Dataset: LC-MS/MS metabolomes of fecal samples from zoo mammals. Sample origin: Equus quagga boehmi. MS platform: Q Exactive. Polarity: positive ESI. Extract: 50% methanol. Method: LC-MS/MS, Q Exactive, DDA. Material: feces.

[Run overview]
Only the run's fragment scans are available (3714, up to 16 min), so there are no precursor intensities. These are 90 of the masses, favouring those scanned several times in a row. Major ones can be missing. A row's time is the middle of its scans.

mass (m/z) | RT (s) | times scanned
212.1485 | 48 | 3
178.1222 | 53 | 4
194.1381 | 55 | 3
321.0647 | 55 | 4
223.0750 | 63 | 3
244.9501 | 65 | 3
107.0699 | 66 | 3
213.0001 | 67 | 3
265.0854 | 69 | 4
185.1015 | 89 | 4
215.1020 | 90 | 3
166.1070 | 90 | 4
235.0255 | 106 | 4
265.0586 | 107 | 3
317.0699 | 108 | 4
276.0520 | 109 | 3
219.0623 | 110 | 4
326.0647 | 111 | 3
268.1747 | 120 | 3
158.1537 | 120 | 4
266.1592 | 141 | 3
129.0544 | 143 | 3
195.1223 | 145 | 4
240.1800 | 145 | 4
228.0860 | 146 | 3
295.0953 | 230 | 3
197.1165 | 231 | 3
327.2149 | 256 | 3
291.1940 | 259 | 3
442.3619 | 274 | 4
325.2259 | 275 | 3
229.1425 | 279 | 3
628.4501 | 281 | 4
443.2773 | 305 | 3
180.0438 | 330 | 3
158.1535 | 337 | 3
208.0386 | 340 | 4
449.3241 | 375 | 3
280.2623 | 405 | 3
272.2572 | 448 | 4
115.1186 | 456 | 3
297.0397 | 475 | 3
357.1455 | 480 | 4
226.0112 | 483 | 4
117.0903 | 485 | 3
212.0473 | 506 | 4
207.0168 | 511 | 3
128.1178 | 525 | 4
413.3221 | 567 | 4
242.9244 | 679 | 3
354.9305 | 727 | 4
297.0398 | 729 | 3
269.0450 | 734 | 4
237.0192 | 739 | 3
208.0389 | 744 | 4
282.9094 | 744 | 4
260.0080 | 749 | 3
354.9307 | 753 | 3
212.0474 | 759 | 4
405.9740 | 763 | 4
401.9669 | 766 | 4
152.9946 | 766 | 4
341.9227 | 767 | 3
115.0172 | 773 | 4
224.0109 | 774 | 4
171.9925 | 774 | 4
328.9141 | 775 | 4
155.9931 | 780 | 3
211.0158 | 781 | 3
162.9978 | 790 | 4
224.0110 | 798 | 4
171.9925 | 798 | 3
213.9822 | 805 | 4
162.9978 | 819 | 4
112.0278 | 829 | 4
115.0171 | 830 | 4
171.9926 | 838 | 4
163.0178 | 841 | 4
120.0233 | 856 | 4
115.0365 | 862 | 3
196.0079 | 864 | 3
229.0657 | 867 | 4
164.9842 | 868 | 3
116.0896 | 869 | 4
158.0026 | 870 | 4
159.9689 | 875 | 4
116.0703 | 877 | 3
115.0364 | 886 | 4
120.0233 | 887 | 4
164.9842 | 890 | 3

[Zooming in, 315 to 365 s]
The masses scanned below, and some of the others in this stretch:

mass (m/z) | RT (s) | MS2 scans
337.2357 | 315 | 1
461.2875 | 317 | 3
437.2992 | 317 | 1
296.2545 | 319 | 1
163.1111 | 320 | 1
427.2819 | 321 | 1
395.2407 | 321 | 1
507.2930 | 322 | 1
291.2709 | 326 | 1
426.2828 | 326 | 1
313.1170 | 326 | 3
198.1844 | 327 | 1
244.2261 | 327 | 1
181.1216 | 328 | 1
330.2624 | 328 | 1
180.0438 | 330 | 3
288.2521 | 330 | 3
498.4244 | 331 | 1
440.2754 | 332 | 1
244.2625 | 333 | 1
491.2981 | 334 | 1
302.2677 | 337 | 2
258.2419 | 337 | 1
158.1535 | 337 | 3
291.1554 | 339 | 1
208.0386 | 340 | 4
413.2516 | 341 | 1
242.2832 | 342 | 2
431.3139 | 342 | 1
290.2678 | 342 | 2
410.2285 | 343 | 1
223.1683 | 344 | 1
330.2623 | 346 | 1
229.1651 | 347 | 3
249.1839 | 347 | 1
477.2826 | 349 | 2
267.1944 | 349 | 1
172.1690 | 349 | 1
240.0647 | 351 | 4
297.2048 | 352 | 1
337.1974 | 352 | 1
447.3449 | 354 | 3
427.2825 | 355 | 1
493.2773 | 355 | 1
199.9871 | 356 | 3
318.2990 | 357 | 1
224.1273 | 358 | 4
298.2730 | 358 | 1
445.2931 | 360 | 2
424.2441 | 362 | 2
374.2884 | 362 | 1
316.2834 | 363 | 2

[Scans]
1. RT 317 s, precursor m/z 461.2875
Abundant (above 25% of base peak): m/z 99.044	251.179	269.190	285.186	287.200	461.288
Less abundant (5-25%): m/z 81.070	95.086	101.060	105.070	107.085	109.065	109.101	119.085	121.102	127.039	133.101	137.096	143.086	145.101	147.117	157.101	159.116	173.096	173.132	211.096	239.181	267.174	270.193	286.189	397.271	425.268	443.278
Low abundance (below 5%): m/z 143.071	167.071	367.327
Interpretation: Ion formula C27H41O6+; adduct and structure open.
Fragment ions:
461.288 = precursor
443.278 = C27H39O5+
425.268 = C27H37O4+
287.200 = C19H27O2+
285.186 = C19H25O2+
269.190 = C19H25O+
267.174 = C19H23O+
251.179 = C19H23+
211.096 = C11H15O4+
173.132 = C13H17+
173.096 = C12H13O+
167.071 = C9H11O3+
159.116 = C12H15+
157.101 = C12H13+
147.117 = C11H15+
145.101 = C11H13+
143.086 = C11H11+
143.071 = C7H11O3+
137.096 = C9H13O+
133.101 = C10H13+
127.039 = C6H7O3+
121.102 = C9H13+
119.085 = C9H11+
109.101 = C8H13+
109.065 = C7H9O+
107.085 = C8H11+
105.070 = C8H9+
101.060 = C5H9O2+
99.044 = C5H7O2+
95.086 = C7H11+
81.070 = C6H9+

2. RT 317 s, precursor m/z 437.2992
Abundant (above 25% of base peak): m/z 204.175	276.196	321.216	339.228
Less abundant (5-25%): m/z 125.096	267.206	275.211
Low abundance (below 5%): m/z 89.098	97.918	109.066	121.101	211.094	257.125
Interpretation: Ion formula C24H41N2O5+; adduct and structure open.
Fragment ions:
339.228 = C18H31N2O4+
321.216 = C18H29N2O3+
276.196 = C17H26NO2+
267.206 = C15H27N2O2+
204.175 = C14H22N+
125.096 = C8H13O+

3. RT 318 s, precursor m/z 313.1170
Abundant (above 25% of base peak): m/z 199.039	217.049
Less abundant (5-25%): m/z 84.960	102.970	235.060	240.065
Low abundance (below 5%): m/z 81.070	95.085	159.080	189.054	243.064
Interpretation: Best formula C17H16N2O4 as [M+H]+; not identified further.
Fragment ions:
240.065 = C14H10NO3+
217.049 = C12H9O4+
199.039 = C12H7O3+

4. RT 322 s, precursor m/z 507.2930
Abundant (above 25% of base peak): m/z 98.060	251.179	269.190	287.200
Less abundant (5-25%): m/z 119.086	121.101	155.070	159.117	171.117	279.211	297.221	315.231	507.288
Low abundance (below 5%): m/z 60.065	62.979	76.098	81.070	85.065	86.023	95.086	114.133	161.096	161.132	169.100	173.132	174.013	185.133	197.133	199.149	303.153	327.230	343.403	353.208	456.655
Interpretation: Ion formula probably C28H43O8+.
Fragment ions:
315.231 = C21H31O2+
297.221 = C21H29O+
287.200 = C19H27O2+
279.211 = C21H27+
269.190 = C19H25O+
251.179 = C19H23+
199.149 = C15H19+
197.133 = C15H17+
185.133 = C14H17+
173.132 = C13H17+
171.117 = C13H15+
169.100 = C13H13+
161.096 = C11H13O+
159.117 = C12H15+
155.070 = C8H11O3+
121.101 = C9H13+
119.086 = C9H11+
95.086 = C7H11+
85.065 = C5H9O+

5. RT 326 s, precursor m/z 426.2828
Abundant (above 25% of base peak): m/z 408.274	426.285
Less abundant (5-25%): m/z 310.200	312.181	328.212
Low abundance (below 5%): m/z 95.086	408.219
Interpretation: Level 4: C23H39NO6 | [M+H]+.
Fragment ions:
426.285 = precursor
408.274 = C23H38NO5+
328.212 = C17H30NO5+
312.181 = C16H26NO5+
310.200 = C17H28NO4+

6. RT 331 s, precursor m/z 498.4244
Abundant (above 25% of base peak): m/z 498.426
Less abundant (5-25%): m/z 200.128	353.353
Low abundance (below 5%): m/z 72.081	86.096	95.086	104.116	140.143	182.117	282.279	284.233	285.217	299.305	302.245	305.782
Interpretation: Ion formula probably C28H56N3O4+.
Fragment ions:
498.426 = precursor
353.353 = C22H45N2O+
302.245 = C15H32N3O3+
299.305 = C18H39N2O+
285.217 = C15H29N2O3+
282.279 = C18H36NO+
200.128 = C10H18NO3+
182.117 = C10H16NO2+
140.143 = C9H18N+
95.086 = C7H11+
86.096 = C5H12N+
72.081 = C4H10N+

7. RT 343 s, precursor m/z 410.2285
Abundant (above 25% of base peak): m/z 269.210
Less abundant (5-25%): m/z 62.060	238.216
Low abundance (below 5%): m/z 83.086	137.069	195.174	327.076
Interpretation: Fragments are those of a lysophosphatidylethanolamine. Mass fits LPE 13:1, C18H36NO7P, as [M+H]+. Double-bond position and branching are not determined.
Fragment ions:
269.210 = C16H29O3+
238.216 = C15H28NO+
62.060 = C2H8NO+

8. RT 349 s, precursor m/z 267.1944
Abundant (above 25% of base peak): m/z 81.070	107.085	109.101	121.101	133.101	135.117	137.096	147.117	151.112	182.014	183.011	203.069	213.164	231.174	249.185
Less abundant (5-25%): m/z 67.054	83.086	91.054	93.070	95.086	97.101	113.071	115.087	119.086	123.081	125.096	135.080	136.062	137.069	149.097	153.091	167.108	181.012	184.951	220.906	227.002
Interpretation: Ion formula C16H27O3+; adduct and structure open.
Fragment ions:
249.185 = C16H25O2+
231.174 = C16H23O+
213.164 = C16H21+
167.108 = C10H15O2+
153.091 = C9H13O2+
151.112 = C10H15O+
149.097 = C10H13O+
147.117 = C11H15+
137.096 = C9H13O+
135.117 = C10H15+
135.080 = C9H11O+
133.101 = C10H13+
125.096 = C8H13O+
123.081 = C8H11O+
121.101 = C9H13+
119.086 = C9H11+
109.101 = C8H13+
107.085 = C8H11+
97.101 = C7H13+
95.086 = C7H11+
93.070 = C7H9+
91.054 = C7H7+
83.086 = C6H11+
81.070 = C6H9+
67.054 = C5H7+

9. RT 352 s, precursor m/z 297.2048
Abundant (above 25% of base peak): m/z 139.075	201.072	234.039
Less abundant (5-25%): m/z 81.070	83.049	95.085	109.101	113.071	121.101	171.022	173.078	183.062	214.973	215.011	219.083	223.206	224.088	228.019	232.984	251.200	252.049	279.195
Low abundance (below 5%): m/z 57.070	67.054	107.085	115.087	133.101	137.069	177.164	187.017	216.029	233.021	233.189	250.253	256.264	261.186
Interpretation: Ion formula C17H29O4+; adduct and structure open. A better scan would help confirm this. Much of the strong signal is not assigned to this ion.

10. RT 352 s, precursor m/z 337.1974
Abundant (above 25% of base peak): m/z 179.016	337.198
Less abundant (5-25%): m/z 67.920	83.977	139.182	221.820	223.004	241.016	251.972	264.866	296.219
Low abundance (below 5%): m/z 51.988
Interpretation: Ion formula C17H30NaO5+; adduct and structure open. This ion alone may not settle the call.

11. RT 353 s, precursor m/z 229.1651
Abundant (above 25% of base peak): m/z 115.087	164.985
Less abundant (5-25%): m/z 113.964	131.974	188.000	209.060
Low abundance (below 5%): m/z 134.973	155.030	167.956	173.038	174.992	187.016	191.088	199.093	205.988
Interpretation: Ion formula C10H21N4O2+; adduct and structure open. A better scan would help confirm this.
Fragment ions:
115.087 = C5H11N2O+

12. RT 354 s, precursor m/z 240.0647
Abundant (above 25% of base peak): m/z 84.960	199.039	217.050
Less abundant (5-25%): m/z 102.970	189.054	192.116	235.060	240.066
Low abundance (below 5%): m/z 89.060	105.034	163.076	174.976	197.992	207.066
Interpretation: Reads as calcium adduct ion (CaC8H14N3O3+).

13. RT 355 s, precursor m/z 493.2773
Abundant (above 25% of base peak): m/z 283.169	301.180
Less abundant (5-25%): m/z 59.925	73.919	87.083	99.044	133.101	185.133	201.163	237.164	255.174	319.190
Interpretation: Ion C27H41O8+, likely [M+H]+ of C27H40O8; structure open. Likely class: Steroids and steroid derivatives.
Ranked candidates for C27H40O8 [M+H]+:
CC1C2C(CC3C4CC(=O)C5(O)CC(O)C(O)CC5(C)C4CCC32C)OC12CCC(C(=O)O)CO2 (in silico), p=10%
something else, p=90%
Fragment ions:
319.190 = C19H27O4+
301.180 = C19H25O3+
283.169 = C19H23O2+
255.174 = C18H23O+
237.164 = C18H21+
201.163 = C15H21+
185.133 = C14H17+
133.101 = C10H13+
99.044 = C5H7O2+

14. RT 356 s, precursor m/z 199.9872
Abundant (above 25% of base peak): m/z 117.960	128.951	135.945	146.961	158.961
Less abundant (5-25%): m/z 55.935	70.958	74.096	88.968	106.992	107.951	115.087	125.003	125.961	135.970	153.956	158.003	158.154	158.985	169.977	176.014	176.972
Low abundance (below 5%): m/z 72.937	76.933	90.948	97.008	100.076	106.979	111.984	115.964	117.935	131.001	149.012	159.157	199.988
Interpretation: Likely inorganic or metal-containing ion.

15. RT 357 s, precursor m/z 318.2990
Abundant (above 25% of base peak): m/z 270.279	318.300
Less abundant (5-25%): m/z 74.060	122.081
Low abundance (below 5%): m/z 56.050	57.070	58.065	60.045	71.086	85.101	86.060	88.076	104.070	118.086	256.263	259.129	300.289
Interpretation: [M+H]+ of C18H39NO3; a weak lead is N,N-bis(2-hydroxyethyl)tetradecan-1-amine oxide, CCCCCCCCCCCCCC[N+]([O-])(CCO)CCO or something close to it. Likely class: Organonitrogen compounds.
Fragment ions:
318.300 = precursor
300.289 = C18H38NO2+
270.279 = C17H36NO+
122.081 = C4H12NO3+
118.086 = C5H12NO2+
88.076 = C4H10NO+
86.060 = C4H8NO+
74.060 = C3H8NO+
71.086 = C5H11+
60.045 = C2H6NO+
58.065 = C3H8N+
57.070 = C4H9+
56.050 = C3H6N+

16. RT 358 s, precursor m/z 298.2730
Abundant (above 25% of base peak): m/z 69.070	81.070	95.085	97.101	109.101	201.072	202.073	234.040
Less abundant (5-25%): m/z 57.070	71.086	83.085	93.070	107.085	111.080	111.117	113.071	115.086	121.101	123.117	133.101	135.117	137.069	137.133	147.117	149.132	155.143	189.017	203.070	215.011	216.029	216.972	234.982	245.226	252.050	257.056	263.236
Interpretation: Ion C18H36NO2+, likely [M+NH4]+ of C18H32O2; structure open.
Fragment ions:
263.236 = C18H31O+
245.226 = C18H29+
155.143 = C10H19O+
149.132 = C11H17+
147.117 = C11H15+
137.133 = C10H17+
135.117 = C10H15+
133.101 = C10H13+
123.117 = C9H15+
121.101 = C9H13+
111.117 = C8H15+
111.080 = C7H11O+
109.101 = C8H13+
107.085 = C8H11+
97.101 = C7H13+
95.085 = C7H11+
93.070 = C7H9+
83.085 = C6H11+
81.070 = C6H9+
71.086 = C5H11+
69.070 = C5H9+
57.070 = C4H9+

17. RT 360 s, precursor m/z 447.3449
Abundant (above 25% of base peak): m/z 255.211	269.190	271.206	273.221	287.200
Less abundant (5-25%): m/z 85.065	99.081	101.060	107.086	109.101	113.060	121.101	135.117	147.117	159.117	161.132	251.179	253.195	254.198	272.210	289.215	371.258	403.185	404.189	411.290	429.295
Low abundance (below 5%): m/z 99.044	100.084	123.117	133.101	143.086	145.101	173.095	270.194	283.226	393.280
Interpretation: Ion formula probably C28H47O4+.
Fragment ions:
289.215 = C19H29O2+
287.200 = C19H27O2+
273.221 = C19H29O+
271.206 = C19H27O+
255.211 = C19H27+
161.132 = C12H17+
159.117 = C12H15+
147.117 = C11H15+
145.101 = C11H13+
135.117 = C10H15+
133.101 = C10H13+
121.101 = C9H13+
113.060 = C6H9O2+
109.101 = C8H13+
107.086 = C8H11+
101.060 = C5H9O2+
99.081 = C6H11O+
99.044 = C5H7O2+
85.065 = C5H9O+

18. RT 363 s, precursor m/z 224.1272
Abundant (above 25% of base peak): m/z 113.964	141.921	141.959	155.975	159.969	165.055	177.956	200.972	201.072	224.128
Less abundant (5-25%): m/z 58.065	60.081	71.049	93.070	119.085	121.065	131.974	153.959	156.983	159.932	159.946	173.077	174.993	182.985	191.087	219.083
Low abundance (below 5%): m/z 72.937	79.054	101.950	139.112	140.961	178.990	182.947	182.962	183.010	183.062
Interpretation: Ion formula probably C12H18NO3+. Much of the strong signal is not assigned to this ion.

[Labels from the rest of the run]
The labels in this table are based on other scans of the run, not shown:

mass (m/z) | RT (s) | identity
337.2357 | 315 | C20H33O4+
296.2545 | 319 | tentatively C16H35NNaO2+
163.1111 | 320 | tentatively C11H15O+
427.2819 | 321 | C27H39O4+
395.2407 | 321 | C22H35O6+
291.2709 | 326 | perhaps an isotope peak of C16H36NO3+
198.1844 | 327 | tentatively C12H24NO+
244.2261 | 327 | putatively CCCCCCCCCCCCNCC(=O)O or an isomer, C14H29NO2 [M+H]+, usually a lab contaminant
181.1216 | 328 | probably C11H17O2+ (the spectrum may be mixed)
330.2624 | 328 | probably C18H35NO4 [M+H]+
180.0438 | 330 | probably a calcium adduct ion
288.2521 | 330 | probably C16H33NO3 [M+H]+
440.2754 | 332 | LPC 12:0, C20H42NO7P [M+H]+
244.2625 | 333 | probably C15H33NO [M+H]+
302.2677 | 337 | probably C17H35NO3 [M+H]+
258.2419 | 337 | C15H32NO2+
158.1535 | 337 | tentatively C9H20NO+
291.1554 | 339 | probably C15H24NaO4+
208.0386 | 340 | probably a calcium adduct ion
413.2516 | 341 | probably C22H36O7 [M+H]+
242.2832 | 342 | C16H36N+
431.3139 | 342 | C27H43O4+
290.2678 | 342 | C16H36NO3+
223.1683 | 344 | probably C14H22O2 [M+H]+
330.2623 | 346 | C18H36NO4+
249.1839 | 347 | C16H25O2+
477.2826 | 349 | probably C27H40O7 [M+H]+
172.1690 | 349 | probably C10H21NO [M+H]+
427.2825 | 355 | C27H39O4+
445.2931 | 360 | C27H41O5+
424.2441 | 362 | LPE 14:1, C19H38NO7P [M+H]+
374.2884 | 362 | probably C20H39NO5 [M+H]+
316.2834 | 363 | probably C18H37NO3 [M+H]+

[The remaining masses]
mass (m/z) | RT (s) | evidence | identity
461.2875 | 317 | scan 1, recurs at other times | C27H41O6+ (perhaps background, or a peak's tail)
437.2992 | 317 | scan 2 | C24H41N2O5+
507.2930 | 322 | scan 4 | tentatively C28H43O8+
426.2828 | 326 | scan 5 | probably C23H39NO6 [M+H]+
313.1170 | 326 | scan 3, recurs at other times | probably C17H16N2O4 [M+H]+ (perhaps background, or a peak's tail)
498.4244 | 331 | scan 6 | tentatively C28H56N3O4+
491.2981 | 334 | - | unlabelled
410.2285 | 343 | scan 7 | LPE 13:1, C18H36NO7P [M+H]+
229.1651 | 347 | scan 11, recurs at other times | probably C10H21N4O2+ (perhaps background, or a peak's tail)
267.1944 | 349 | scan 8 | C16H27O3+
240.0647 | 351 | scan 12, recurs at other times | probably a calcium adduct ion (perhaps background, or a peak's tail)
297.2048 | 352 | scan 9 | probably C17H29O4+ (the spectrum may be mixed)
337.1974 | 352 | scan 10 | probably C17H30NaO5+
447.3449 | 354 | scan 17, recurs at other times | tentatively C28H47O4+ (perhaps background, or a peak's tail)
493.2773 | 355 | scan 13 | probably C27H40O8 [M+H]+
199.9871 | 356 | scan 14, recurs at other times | probably an inorganic or metal-containing ion (perhaps background, or a peak's tail)
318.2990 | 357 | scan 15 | tentatively N,N-bis(2-hydroxyethyl)tetradecan-1-amine oxide or an isomer, C18H39NO3 [M+H]+, usually a lab contaminant
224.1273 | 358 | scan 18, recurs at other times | tentatively C12H18NO3+ (the spectrum may be mixed) (perhaps background, or a peak's tail)
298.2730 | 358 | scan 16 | probably C18H32O2 [M+NH4]+